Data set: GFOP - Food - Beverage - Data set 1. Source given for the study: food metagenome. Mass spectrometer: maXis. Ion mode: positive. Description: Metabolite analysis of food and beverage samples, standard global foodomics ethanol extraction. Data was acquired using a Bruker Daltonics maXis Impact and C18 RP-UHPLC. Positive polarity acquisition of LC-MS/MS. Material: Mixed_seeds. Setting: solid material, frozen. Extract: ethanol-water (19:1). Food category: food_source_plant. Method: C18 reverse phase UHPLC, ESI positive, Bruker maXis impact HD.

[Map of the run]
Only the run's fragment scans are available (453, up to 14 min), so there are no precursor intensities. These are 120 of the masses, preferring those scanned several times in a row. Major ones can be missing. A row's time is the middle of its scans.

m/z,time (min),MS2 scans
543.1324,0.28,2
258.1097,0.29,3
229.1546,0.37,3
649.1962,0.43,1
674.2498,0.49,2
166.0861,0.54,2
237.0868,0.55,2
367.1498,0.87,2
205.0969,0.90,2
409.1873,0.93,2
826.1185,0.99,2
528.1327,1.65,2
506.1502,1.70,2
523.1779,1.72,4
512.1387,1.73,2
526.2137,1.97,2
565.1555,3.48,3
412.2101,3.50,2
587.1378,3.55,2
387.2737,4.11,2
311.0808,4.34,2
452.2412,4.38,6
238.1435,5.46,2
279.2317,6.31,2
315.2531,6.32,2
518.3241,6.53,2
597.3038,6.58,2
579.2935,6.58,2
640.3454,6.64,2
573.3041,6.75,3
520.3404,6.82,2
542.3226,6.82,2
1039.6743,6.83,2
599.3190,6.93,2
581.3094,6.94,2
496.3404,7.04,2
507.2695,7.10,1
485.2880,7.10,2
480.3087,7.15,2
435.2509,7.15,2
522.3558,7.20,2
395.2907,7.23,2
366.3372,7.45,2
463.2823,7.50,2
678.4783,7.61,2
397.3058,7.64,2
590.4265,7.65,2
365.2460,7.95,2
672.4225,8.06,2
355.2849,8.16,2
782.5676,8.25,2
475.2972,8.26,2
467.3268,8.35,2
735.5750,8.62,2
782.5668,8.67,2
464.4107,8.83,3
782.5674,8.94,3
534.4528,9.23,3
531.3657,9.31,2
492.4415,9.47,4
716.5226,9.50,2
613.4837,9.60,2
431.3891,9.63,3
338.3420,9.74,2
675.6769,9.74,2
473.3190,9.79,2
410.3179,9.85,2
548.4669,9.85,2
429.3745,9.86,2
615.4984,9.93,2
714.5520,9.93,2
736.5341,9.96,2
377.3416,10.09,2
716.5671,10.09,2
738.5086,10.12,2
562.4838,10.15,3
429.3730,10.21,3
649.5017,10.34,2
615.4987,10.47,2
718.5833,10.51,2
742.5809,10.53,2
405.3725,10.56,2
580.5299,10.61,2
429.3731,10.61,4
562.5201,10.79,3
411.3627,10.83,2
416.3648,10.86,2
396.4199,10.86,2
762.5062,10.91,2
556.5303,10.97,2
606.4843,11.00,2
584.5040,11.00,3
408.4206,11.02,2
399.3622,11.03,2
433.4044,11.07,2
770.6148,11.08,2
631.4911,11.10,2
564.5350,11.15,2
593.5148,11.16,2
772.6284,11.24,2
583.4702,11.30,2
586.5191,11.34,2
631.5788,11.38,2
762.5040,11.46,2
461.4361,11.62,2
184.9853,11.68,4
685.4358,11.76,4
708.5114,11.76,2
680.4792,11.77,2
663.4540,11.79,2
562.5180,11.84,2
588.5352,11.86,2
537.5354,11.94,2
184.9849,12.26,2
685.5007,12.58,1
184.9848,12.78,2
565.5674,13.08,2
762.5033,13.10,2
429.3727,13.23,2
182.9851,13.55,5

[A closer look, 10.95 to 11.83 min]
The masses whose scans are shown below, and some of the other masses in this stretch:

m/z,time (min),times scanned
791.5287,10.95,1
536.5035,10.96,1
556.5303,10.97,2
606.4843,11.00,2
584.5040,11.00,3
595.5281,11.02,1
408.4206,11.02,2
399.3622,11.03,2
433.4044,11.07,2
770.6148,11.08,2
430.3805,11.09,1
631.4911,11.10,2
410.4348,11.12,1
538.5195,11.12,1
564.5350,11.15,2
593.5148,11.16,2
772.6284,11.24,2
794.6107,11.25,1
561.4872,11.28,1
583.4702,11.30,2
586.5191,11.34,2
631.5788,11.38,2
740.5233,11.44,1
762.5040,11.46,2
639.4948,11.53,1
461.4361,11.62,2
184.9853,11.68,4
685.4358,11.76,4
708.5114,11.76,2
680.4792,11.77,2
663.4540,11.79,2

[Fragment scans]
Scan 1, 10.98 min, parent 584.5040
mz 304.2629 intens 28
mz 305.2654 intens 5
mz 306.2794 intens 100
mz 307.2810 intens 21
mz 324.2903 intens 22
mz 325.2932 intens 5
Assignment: C38H66NO3+; most likely C38H65NO3 as [M+H]+. No structure assigned.
Peak formulas, by exact mass: 304.2629 = C20H34NO+ | 306.2794 = C20H36NO+ | 324.2903 = C20H38NO2+
Chance of each structure for C38H65NO3 [M+H]+: CCC=CCC=CCC=CCCCCCCCC(=O)NCCOC(=O)CCCCCCCC=CCC=CCCCCC (in silico), p=0.11 | none of these, p=0.89

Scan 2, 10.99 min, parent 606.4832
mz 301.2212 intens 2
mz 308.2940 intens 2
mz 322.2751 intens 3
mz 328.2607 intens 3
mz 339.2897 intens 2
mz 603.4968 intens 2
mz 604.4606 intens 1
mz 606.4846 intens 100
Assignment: Appears at about the same time as scan 1, and together they fit one molecule, C38H65NO3, as [M+H]+ there and [M+Na]+ here. So this ion is probably C38H65NNaO3+.
Peak formulas, by exact mass: 308.2940 = C20H38NO+ | 322.2751 = C20H36NO2+ | 328.2607 = C20H35NNaO+ | 339.2897 = C21H39O3+ | 606.4846 = C38H65NNaO3+ (precursor)

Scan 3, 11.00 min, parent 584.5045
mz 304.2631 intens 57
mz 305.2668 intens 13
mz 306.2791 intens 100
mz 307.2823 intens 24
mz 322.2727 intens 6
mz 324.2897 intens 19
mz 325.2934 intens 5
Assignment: C38H66NO3+; most likely C38H65NO3 as [M+H]+. No structure assigned. Likely class: Fatty Acyls.
Peak formulas, by exact mass: 304.2631 = C20H34NO+ | 306.2791 = C20H36NO+ | 322.2727 = C20H36NO2+ | 324.2897 = C20H38NO2+
Chance of each structure for C38H65NO3 [M+H]+: CCC=CCC=CCC=CCCCCCCCC(=O)NCCOC(=O)CCCCCCCC=CCC=CCCCCC (in silico), p=0.11 | none of these, p=0.89

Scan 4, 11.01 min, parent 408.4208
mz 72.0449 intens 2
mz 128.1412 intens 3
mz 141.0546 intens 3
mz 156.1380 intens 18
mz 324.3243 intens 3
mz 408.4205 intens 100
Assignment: C27H54NO+; most likely C27H53NO as [M+H]+. No structure assigned. A better scan would help confirm this.
Peak formulas, by exact mass: 72.0449 = C3H6NO+ | 156.1380 = C9H18NO+ | 324.3243 = C21H42NO+ (loss of C6H12) | 408.4205 = C27H54NO+ (precursor)

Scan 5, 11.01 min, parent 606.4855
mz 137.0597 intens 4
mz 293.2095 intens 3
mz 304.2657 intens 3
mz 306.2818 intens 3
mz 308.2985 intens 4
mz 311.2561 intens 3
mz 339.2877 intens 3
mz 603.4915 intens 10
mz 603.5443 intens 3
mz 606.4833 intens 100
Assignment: Elutes with scan 1, and together they fit one molecule, C38H65NO3, as [M+H]+ there and [M+Na]+ here. The ion is then C38H65NNaO3+.

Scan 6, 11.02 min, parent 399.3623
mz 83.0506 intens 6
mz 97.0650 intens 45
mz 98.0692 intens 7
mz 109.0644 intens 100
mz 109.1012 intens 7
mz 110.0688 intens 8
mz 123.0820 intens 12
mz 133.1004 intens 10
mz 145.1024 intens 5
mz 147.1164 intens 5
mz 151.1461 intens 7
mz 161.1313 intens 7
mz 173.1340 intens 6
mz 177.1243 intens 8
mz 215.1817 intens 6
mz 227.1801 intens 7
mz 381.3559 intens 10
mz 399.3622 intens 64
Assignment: C28H47O+; most likely C28H46O as [M+H]+. No structure assigned. Likely class: Steroids and steroid derivatives. A better scan would help confirm this.
Peak formulas, by exact mass: 97.0650 = C6H9O+ | 109.0644 = C7H9O+ | 109.1012 = C8H13+ | 133.1004 = C10H13+ | 147.1164 = C11H15+ | 227.1801 = C17H23+ (loss of C11H24O) | 399.3622 = C28H47O+ (precursor)
Chance of each structure for C28H46O [M+H]+: campest-4-en-3-one, CC(C)C(C)CCC(C)C1CCC2C3CCC4=CC(=O)CCC4(C)C3CCC12C, p=0.43 | CCC(C)CCCC(C)C1CCC2C3CCC4=CC(=O)CCC4(C)C3CCC12C, p=0.09 | CCC(CCCC1CCC2C3CCC4=CC(=O)CCC4(C)C3CCC12C)C(C)C, p=0.04 | CC(C)CCCC(C)C1CCC2C3C(C)CC4=CC(=O)CCC4(C)C3CCC12C, p=0.04 | CC(C)CCCC(C)C1CCC2C3CC(C)C4=CC(=O)CCC4(C)C3CCC12C, p=0.04 | none of these, p=0.36

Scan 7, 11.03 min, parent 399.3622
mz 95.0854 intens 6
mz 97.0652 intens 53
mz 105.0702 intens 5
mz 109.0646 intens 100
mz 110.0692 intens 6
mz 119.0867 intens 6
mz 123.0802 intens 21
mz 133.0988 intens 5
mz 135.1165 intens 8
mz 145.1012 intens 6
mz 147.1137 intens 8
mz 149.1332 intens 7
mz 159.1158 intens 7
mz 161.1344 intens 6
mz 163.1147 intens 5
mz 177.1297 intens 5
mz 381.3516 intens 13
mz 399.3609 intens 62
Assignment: Tentatively campest-4-en-3-one, CC(C)C(C)CCC(C)C1CCC2C3CCC4=CC(=O)CCC4(C)C3CCC12C (C28H46O, [M+H]+). Likely class: Steroids and steroid derivatives.
Peak formulas, by exact mass: 95.0854 = C7H11+ | 97.0652 = C6H9O+ | 105.0702 = C8H9+ | 109.0646 = C7H9O+ | 123.0802 = C8H11O+ | 135.1165 = C10H15+ | 145.1012 = C11H13+ | 149.1332 = C11H17+ | 159.1158 = C12H15+ | 381.3516 = C28H45+ (loss of H2O) | 399.3609 = C28H47O+ (precursor)
Chance of each structure for C28H46O [M+H]+: campest-4-en-3-one, CC(C)C(C)CCC(C)C1CCC2C3CCC4=CC(=O)CCC4(C)C3CCC12C, p=0.68 | CCC(C)CCCC(C)C1CCC2C3CCC4=CC(=O)CCC4(C)C3CCC12C, p=0.03 | none of these, p=0.29

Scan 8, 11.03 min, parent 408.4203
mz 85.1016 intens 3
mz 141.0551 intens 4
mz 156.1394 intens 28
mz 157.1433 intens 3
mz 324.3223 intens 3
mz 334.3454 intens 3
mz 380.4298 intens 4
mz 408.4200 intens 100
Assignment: Composition C27H54NO+; not identified further. A better scan would help confirm this.

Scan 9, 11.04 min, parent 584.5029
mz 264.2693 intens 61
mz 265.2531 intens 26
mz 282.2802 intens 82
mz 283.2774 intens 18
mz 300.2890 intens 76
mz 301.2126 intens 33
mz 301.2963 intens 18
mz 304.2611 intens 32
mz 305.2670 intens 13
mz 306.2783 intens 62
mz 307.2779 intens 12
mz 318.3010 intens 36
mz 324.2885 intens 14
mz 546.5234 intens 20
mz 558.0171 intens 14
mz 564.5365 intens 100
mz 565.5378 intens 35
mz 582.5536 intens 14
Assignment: Ion formula probably C38H66NO3+.
Peak formulas, by exact mass: 264.2693 = C18H34N+ | 265.2531 = C18H33O+ | 282.2802 = C18H36NO+ | 300.2890 = C18H38NO2+ | 306.2783 = C20H36NO+ | 318.3010 = C18H40NO3+ | 324.2885 = C20H38NO2+

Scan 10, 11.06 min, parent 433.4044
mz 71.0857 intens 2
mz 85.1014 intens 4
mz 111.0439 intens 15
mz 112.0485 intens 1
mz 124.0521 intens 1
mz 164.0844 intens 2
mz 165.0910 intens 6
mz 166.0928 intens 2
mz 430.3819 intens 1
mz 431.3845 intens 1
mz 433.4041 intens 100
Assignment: [M+H]+ of C29H52O2; probably 5-Tricosyl-1,3-benzenediol, CCCCCCCCCCCCCCCCCCCCCCCc1cc(O)cc(O)c1 or a near isomer. Likely class: Phenols.
Peak formulas, by exact mass: 71.0857 = C5H11+ | 85.1014 = C6H13+ | 111.0439 = C6H7O2+ | 165.0910 = C10H13O2+ | 433.4041 = C29H53O2+ (precursor)

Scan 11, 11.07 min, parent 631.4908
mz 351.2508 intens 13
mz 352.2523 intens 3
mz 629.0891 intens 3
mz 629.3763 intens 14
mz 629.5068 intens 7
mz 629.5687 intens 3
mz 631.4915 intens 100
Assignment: Composition C37H68NaO6+; not identified further. A better scan would help confirm this.

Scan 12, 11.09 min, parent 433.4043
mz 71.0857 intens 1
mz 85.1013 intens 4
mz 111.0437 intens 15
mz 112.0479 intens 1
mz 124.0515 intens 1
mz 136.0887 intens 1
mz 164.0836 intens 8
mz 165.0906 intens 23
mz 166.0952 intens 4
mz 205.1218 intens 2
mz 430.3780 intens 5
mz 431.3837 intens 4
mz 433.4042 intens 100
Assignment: [M+H]+ of C29H52O2; probably 5-Tricosyl-1,3-benzenediol, CCCCCCCCCCCCCCCCCCCCCCCc1cc(O)cc(O)c1 or a near isomer. Likely class: Phenols.
Peak formulas, by exact mass: 71.0857 = C5H11+ | 85.1013 = C6H13+ | 111.0437 = C6H7O2+ | 165.0906 = C10H13O2+ | 433.4042 = C29H53O2+ (precursor)

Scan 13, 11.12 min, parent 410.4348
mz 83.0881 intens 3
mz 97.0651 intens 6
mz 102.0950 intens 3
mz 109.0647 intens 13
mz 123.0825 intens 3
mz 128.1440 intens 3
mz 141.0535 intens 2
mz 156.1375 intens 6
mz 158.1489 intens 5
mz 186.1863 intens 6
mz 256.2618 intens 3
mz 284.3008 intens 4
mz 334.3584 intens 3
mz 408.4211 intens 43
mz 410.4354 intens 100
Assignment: Ion formula probably C27H56NO+.

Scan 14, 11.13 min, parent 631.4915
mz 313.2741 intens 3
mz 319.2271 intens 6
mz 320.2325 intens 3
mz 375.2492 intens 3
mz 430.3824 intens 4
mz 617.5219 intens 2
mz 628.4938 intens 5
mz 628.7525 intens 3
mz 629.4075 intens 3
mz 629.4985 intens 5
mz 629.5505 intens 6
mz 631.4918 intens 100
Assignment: Ion formula probably C37H68NaO6+.

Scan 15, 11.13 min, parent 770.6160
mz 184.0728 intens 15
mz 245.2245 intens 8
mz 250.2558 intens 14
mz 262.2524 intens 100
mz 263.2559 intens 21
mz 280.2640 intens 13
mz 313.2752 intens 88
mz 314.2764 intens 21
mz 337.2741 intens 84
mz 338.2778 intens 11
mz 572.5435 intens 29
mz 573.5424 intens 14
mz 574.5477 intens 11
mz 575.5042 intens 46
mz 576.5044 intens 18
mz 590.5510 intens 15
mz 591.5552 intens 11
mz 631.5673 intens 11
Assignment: C44H84NO9+; most likely C44H83NO9 as [M+H]+. No structure assigned. Likely class: Sphingolipids.
Peak formulas, by exact mass: 262.2524 = C18H32N+ | 280.2640 = C18H34NO+ | 313.2752 = C22H35N+• | 337.2741 = C21H37O3+ | 573.5424 = C35H73O5+ (loss of C9H11NO4) | 574.5477 = C42H70+• | 575.5042 = C37H67O4+ (loss of C7H17NO5) | 590.5510 = C38H72NO3+ (loss of C6H12O6) | 631.5673 = C41H75O4+ (loss of C3H9NO5)

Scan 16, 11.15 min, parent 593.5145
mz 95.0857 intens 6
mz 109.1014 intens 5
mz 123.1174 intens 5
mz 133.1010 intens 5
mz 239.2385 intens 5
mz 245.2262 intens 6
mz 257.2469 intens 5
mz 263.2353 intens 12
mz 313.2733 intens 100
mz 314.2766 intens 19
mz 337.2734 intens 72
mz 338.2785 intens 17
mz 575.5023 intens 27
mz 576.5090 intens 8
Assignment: Ion formula probably C37H69O5+.
Peak formulas, by exact mass: 95.0857 = C7H11+ | 109.1014 = C8H13+ | 123.1174 = C9H15+ | 133.1010 = C10H13+ | 245.2262 = C18H29+ | 257.2469 = C16H33O2+ | 263.2353 = C18H31O+ | 313.2733 = C19H37O3+ | 337.2734 = C21H37O3+ | 575.5023 = C37H67O4+ (loss of H2O)

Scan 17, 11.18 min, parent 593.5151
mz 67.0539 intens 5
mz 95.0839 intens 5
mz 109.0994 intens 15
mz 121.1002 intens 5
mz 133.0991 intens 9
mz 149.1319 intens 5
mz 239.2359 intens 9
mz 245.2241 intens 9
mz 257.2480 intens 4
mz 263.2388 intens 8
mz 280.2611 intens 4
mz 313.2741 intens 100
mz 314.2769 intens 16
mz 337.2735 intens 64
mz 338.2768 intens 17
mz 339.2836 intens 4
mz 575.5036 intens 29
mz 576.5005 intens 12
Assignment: C37H69O5+; most likely C37H68O5 as [M+H]+. No structure assigned. Likely class: Glycerolipids. A better scan would help confirm this.
Peak formulas, by exact mass: 67.0539 = C5H7+ | 121.1002 = C9H13+ | 149.1319 = C11H17+ | 239.2359 = C16H31O+ | 257.2480 = C16H33O2+ | 313.2741 = C19H37O3+ | 337.2735 = C21H37O3+ | 575.5036 = C37H67O4+ (loss of H2O)

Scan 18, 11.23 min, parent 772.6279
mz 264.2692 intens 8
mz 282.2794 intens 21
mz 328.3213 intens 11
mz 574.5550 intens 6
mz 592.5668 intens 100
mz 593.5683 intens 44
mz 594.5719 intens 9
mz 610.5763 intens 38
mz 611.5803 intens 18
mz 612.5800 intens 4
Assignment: C44H86NO9+; most likely C44H85NO9 as [M+H]+. No structure assigned. Likely class: Sphingolipids.
Peak formulas, by exact mass: 264.2692 = C18H34N+ | 282.2794 = C18H36NO+ | 328.3213 = C20H42NO2+ | 574.5550 = C38H72NO2+ (loss of C6H14O7) | 592.5668 = C38H74NO3+ (loss of C6H12O6) | 610.5763 = C38H76NO4+ (loss of C6H10O5)

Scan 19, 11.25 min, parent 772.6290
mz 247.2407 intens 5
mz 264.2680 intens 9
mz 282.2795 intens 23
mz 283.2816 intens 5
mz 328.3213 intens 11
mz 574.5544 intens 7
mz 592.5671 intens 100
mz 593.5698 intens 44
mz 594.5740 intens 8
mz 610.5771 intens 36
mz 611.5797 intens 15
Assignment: C44H86NO9+; most likely C44H85NO9 as [M+H]+. No structure assigned. Likely class: Sphingolipids.
Peak formulas, by exact mass: 247.2407 = C18H31+ | 264.2680 = C18H34N+ | 282.2795 = C18H36NO+ | 328.3213 = C20H42NO2+ | 574.5544 = C38H72NO2+ (loss of C6H14O7) | 592.5671 = C38H74NO3+ (loss of C6H12O6) | 610.5771 = C38H76NO4+ (loss of C6H10O5)

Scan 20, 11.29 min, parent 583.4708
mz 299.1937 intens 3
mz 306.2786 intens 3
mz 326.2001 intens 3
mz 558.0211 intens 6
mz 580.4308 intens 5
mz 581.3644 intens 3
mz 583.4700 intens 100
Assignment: Composition C36H64NaO4+; not identified further. Another ion of the same compound would help confirm this.

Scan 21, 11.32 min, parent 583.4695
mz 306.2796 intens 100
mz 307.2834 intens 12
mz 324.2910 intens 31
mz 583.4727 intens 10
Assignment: Composition C36H64NaO4+; not identified further. Another ion of the same compound would help confirm this. Some main peaks are unassigned, so the spectrum may be mixed.

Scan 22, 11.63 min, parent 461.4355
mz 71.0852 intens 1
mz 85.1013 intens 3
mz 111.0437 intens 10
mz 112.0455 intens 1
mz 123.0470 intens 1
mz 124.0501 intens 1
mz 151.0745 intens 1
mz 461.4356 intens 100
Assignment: Ion formula probably C31H57O2+. A better scan would help confirm this.
Peak formulas, by exact mass: 71.0852 = C5H11+ | 85.1013 = C6H13+ | 111.0437 = C6H7O2+ | 151.0745 = C9H11O2+ | 461.4356 = C31H57O2+ (precursor)

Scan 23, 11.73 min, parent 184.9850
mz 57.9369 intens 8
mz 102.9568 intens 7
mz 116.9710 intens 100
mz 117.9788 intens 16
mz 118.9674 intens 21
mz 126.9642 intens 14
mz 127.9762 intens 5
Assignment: Likely inorganic or metal-containing ion.

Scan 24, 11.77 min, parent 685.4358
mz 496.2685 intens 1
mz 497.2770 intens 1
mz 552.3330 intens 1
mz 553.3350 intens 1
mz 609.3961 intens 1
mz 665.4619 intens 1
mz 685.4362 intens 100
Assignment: Ion formula probably C42H63NaO4P+. Another ion of the same compound would help confirm this.

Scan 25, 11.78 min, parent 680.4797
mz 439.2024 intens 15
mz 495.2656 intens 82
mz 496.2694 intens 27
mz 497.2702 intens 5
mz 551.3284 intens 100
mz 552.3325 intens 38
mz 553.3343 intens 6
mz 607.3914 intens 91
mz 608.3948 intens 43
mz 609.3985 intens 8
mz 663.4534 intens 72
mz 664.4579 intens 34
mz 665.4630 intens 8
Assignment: [M+NH4]+ of C42H63O4P, probably Tris(2,4-di-tert-butylphenyl)phosphate, CC(C)(C)c1ccc(OP(=O)(Oc2ccc(C(C)(C)C)cc2C(C)(C)C)Oc2ccc(C(C)(C)C)cc2C(C)(C)C)c(C(C)(C)C)c1. Likely class: Organic phosphoric acids and derivatives.
Peak formulas, by exact mass: 439.2024 = C26H32O4P+ | 495.2656 = C30H40O4P+ (loss of C12H27N) | 551.3284 = C34H48O4P+ (loss of C8H19N) | 607.3914 = C38H56O4P+ (loss of C4H11N) | 663.4534 = C42H64O4P+ (loss of NH3)
Chance of each structure for C42H63O4P [M+NH4]+: Tris(2,4-di-tert-butylphenyl)phosphate, CC(C)(C)c1ccc(OP(=O)(Oc2ccc(C(C)(C)C)cc2C(C)(C)C)Oc2ccc(C(C)(C)C)cc2C(C)(C)C)c(C(C)(C)C)c1, p=0.80 | none of these, p=0.20

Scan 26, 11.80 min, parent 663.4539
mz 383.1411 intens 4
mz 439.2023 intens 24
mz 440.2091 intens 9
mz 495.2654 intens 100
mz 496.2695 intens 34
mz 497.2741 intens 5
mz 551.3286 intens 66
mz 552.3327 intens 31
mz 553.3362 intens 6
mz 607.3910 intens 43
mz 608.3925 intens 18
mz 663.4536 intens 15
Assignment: Elutes with scan 25, and the two masses fit one molecule, C42H63O4P, as [M+NH4]+ there and [M+H]+ here. Level 2: Tris(2,4-di-tert-butylphenyl)phosphate | C42H63O4P | [M+H]+ | CC(C)(C)c1ccc(OP(=O)(Oc2ccc(C(C)(C)C)cc2C(C)(C)C)Oc2ccc(C(C)(C)C)cc2C(C)(C)C)c(C(C)(C)C)c1.
Peak formulas, by exact mass: 383.1411 = C22H24O4P+ | 439.2023 = C26H32O4P+ | 495.2654 = C30H40O4P+ (loss of C12H24) | 551.3286 = C34H48O4P+ (loss of C8H16) | 607.3910 = C38H56O4P+ (loss of C4H8) | 663.4536 = C42H64O4P+ (precursor)

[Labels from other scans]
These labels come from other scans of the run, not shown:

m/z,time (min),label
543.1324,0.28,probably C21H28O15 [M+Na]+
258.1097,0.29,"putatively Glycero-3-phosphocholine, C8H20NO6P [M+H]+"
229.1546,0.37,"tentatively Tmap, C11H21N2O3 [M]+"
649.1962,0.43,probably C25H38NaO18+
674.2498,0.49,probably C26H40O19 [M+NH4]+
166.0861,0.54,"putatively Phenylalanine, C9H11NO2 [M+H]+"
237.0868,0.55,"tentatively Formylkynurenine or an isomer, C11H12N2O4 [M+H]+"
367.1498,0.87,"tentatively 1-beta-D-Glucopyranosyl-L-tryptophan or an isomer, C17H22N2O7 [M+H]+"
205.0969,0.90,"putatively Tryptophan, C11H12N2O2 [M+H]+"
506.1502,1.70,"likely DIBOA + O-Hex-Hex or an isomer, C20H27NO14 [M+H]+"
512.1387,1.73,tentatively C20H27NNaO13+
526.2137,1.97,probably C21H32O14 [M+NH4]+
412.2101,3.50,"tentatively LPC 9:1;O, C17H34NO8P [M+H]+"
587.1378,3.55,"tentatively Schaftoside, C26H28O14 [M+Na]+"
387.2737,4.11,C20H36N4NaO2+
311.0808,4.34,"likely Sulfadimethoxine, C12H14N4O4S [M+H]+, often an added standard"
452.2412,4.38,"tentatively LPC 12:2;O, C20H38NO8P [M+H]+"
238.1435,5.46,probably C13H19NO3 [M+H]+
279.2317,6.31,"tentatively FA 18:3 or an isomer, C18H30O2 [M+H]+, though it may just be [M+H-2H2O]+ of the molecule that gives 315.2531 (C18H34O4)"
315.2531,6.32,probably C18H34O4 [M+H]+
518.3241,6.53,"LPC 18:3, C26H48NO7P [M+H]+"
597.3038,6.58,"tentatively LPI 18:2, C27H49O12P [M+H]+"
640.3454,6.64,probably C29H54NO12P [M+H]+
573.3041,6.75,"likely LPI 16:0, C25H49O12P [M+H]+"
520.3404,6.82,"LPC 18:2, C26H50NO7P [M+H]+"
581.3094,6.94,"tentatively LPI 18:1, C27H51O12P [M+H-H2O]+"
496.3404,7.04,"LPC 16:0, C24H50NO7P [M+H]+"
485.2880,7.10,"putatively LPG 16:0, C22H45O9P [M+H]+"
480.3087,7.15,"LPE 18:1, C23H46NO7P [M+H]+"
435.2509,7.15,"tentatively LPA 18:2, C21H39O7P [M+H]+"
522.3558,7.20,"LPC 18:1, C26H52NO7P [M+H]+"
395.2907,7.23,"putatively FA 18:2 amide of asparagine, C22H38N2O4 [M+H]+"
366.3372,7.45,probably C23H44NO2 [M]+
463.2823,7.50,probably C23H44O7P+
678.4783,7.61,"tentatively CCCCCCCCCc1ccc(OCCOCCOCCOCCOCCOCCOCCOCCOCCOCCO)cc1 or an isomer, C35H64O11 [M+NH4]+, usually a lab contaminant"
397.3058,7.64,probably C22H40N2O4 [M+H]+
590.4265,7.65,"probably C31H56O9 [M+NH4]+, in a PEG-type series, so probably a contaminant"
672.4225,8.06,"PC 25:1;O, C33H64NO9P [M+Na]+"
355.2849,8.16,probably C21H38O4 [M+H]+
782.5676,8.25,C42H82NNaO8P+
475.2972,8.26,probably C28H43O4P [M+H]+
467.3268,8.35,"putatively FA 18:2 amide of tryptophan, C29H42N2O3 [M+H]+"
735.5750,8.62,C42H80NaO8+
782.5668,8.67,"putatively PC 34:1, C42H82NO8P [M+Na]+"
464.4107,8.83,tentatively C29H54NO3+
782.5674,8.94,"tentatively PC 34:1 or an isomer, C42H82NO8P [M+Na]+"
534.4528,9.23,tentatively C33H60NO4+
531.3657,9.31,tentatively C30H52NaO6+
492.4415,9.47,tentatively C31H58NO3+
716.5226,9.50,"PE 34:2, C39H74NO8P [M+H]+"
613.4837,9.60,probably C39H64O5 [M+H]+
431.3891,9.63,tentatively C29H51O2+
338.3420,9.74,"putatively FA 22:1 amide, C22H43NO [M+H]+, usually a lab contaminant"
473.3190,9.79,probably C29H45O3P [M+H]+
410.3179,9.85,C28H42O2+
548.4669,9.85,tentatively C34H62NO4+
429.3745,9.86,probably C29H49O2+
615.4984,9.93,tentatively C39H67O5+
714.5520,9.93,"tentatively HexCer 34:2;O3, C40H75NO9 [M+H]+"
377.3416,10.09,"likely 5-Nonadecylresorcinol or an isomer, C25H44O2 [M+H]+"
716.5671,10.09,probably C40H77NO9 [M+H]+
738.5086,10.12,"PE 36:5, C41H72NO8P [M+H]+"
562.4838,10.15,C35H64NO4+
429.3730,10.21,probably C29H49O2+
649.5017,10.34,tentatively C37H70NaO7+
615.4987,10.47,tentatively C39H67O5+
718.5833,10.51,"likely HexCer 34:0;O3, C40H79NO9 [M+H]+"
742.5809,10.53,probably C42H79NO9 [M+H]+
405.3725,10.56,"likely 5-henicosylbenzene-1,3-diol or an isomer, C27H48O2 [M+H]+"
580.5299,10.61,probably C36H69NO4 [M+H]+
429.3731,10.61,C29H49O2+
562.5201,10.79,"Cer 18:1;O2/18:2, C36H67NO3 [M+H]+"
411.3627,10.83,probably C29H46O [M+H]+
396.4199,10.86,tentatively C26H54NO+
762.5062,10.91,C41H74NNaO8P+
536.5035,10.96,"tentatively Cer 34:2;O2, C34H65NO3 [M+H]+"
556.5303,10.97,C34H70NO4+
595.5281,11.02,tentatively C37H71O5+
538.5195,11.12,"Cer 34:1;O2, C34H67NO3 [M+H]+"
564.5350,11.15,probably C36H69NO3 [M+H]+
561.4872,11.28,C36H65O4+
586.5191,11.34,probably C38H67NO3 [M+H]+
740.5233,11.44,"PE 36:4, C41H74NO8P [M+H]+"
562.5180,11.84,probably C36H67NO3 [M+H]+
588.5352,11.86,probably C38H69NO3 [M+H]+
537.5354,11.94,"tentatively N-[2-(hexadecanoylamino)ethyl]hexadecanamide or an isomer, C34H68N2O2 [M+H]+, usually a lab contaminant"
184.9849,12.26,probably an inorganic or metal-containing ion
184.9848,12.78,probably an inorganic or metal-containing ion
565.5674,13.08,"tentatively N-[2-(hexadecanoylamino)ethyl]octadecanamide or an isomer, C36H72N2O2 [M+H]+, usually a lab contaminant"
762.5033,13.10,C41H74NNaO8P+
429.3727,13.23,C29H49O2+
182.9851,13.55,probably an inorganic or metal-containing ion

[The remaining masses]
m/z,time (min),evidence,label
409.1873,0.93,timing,probably [2M+H]+ of the molecule that gives 205.0969 (putatively Tryptophan)
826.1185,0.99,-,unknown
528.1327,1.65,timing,probably [M+Na]+ of the molecule that gives 506.1502 (likely DIBOA + O-Hex-Hex or an isomer)
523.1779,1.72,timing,probably [M+NH4]+ of the molecule that gives 506.1502 (likely DIBOA + O-Hex-Hex or an isomer)
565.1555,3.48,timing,probably [M+H]+ of the molecule that gives 587.1378 (tentatively Schaftoside)
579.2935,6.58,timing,probably [M+H-H2O]+ of the molecule that gives 597.3038 (tentatively LPI 18:2)
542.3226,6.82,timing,probably [M+Na]+ of the molecule that gives 520.3404 (LPC 18:2)
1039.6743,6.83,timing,probably [2M+H]+ of the molecule that gives 520.3404 (LPC 18:2)
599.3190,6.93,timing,probably [M+H]+ of the molecule that gives 581.3094 (tentatively LPI 18:1)
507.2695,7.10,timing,probably [M+Na]+ of the molecule that gives 485.2880 (putatively LPG 16:0)
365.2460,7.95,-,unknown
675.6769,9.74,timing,"probably [2M+H]+ of the molecule that gives 338.3420 (putatively FA 22:1 amide), usually a lab contaminant"
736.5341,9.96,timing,probably [M+Na]+ of the molecule that gives 714.5520 (tentatively HexCer 34:2;O3)
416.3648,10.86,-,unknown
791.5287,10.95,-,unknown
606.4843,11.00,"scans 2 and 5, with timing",probably [M+Na]+ of the molecule that gives 584.5040 (C38H65NO3)
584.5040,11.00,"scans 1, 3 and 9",probably C38H65NO3 [M+H]+
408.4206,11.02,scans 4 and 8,probably C27H53NO [M+H]+
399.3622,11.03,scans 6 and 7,"tentatively campest-4-en-3-one, C28H46O [M+H]+"
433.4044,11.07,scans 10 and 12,"likely 5-Tricosyl-1,3-benzenediol or an isomer, C29H52O2 [M+H]+"
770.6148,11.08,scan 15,probably C44H83NO9 [M+H]+
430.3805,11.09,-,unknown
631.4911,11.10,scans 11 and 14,probably C37H68NaO6+
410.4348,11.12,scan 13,tentatively C27H56NO+
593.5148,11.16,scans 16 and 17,probably C37H68O5 [M+H]+
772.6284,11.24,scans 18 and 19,probably C44H85NO9 [M+H]+
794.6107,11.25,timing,probably [M+Na]+ of the molecule that gives 772.6284 (C44H85NO9)
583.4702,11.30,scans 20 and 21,probably C36H64NaO4+
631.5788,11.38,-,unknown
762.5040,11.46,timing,probably [M+Na]+ of the molecule that gives 740.5233 (PE 36:4)
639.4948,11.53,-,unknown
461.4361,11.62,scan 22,tentatively C31H57O2+
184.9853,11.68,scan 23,probably an inorganic or metal-containing ion
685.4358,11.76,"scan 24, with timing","probably [M+Na]+ of the molecule that gives 663.4540 (putatively Tris(2,4-di-tert-butylphenyl)phosphate), usually a lab contaminant"
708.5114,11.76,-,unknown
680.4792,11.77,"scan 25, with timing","probably [M+NH4]+ of the molecule that gives 663.4540 (putatively Tris(2,4-di-tert-butylphenyl)phosphate), usually a lab contaminant"
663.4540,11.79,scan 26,"putatively Tris(2,4-di-tert-butylphenyl)phosphate, C42H63O4P [M+H]+, usually a lab contaminant"
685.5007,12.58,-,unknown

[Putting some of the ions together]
- At 0.90 min, 2 masses probably come from one molecule, putatively Tryptophan (C11H12N2O2): 205.0969 [M+H]+ and 409.1873 [2M+H]+.
- At 1.70 min, 3 masses probably come from one molecule, likely DIBOA + O-Hex-Hex or an isomer (C20H27NO14): 506.1502 [M+H]+, 528.1327 [M+Na]+ and 523.1779 [M+NH4]+.
- At 3.55 min, 2 masses probably come from one molecule, tentatively Schaftoside (C26H28O14): 587.1378 [M+Na]+ and 565.1555 [M+H]+.
- At 6.58 min, 2 masses probably come from one molecule, tentatively LPI 18:2 (C27H49O12P): 597.3038 [M+H]+ and 579.2935 [M+H-H2O]+.
- At 6.82 min, 3 masses probably come from one molecule, LPC 18:2 (C26H50NO7P): 520.3404 [M+H]+, 542.3226 [M+Na]+ and 1039.6743 [2M+H]+.
- At 6.94 min, 2 masses probably come from one molecule, tentatively LPI 18:1 (C27H51O12P): 581.3094 [M+H-H2O]+ and 599.3190 [M+H]+.
- At 7.10 min, 2 masses probably come from one molecule, putatively LPG 16:0 (C22H45O9P): 485.2880 [M+H]+ and 507.2695 [M+Na]+.
- At 9.74 min, 2 masses probably come from one molecule, putatively FA 22:1 amide (C22H43NO), usually a lab contaminant: 338.3420 [M+H]+ and 675.6769 [2M+H]+.
- At 9.93 min, 2 masses probably come from one molecule, tentatively HexCer 34:2;O3 (C40H75NO9): 714.5520 [M+H]+ and 736.5341 [M+Na]+.
- At 11.00 min, 2 masses probably come from one molecule, C38H65NO3: 584.5040 [M+H]+ and 606.4843 [M+Na]+.
- At 11.24 min, 2 masses probably come from one molecule, C44H85NO9: 772.6284 [M+H]+ and 794.6107 [M+Na]+.
- At 11.44 min, 2 masses probably come from one molecule, PE 36:4 (C41H74NO8P): 740.5233 [M+H]+ and 762.5040 [M+Na]+.
- At 11.79 min, 3 masses probably come from one molecule, putatively Tris(2,4-di-tert-butylphenyl)phosphate (C42H63O4P), usually a lab contaminant: 663.4540 [M+H]+, 685.4358 [M+Na]+ and 680.4792 [M+NH4]+.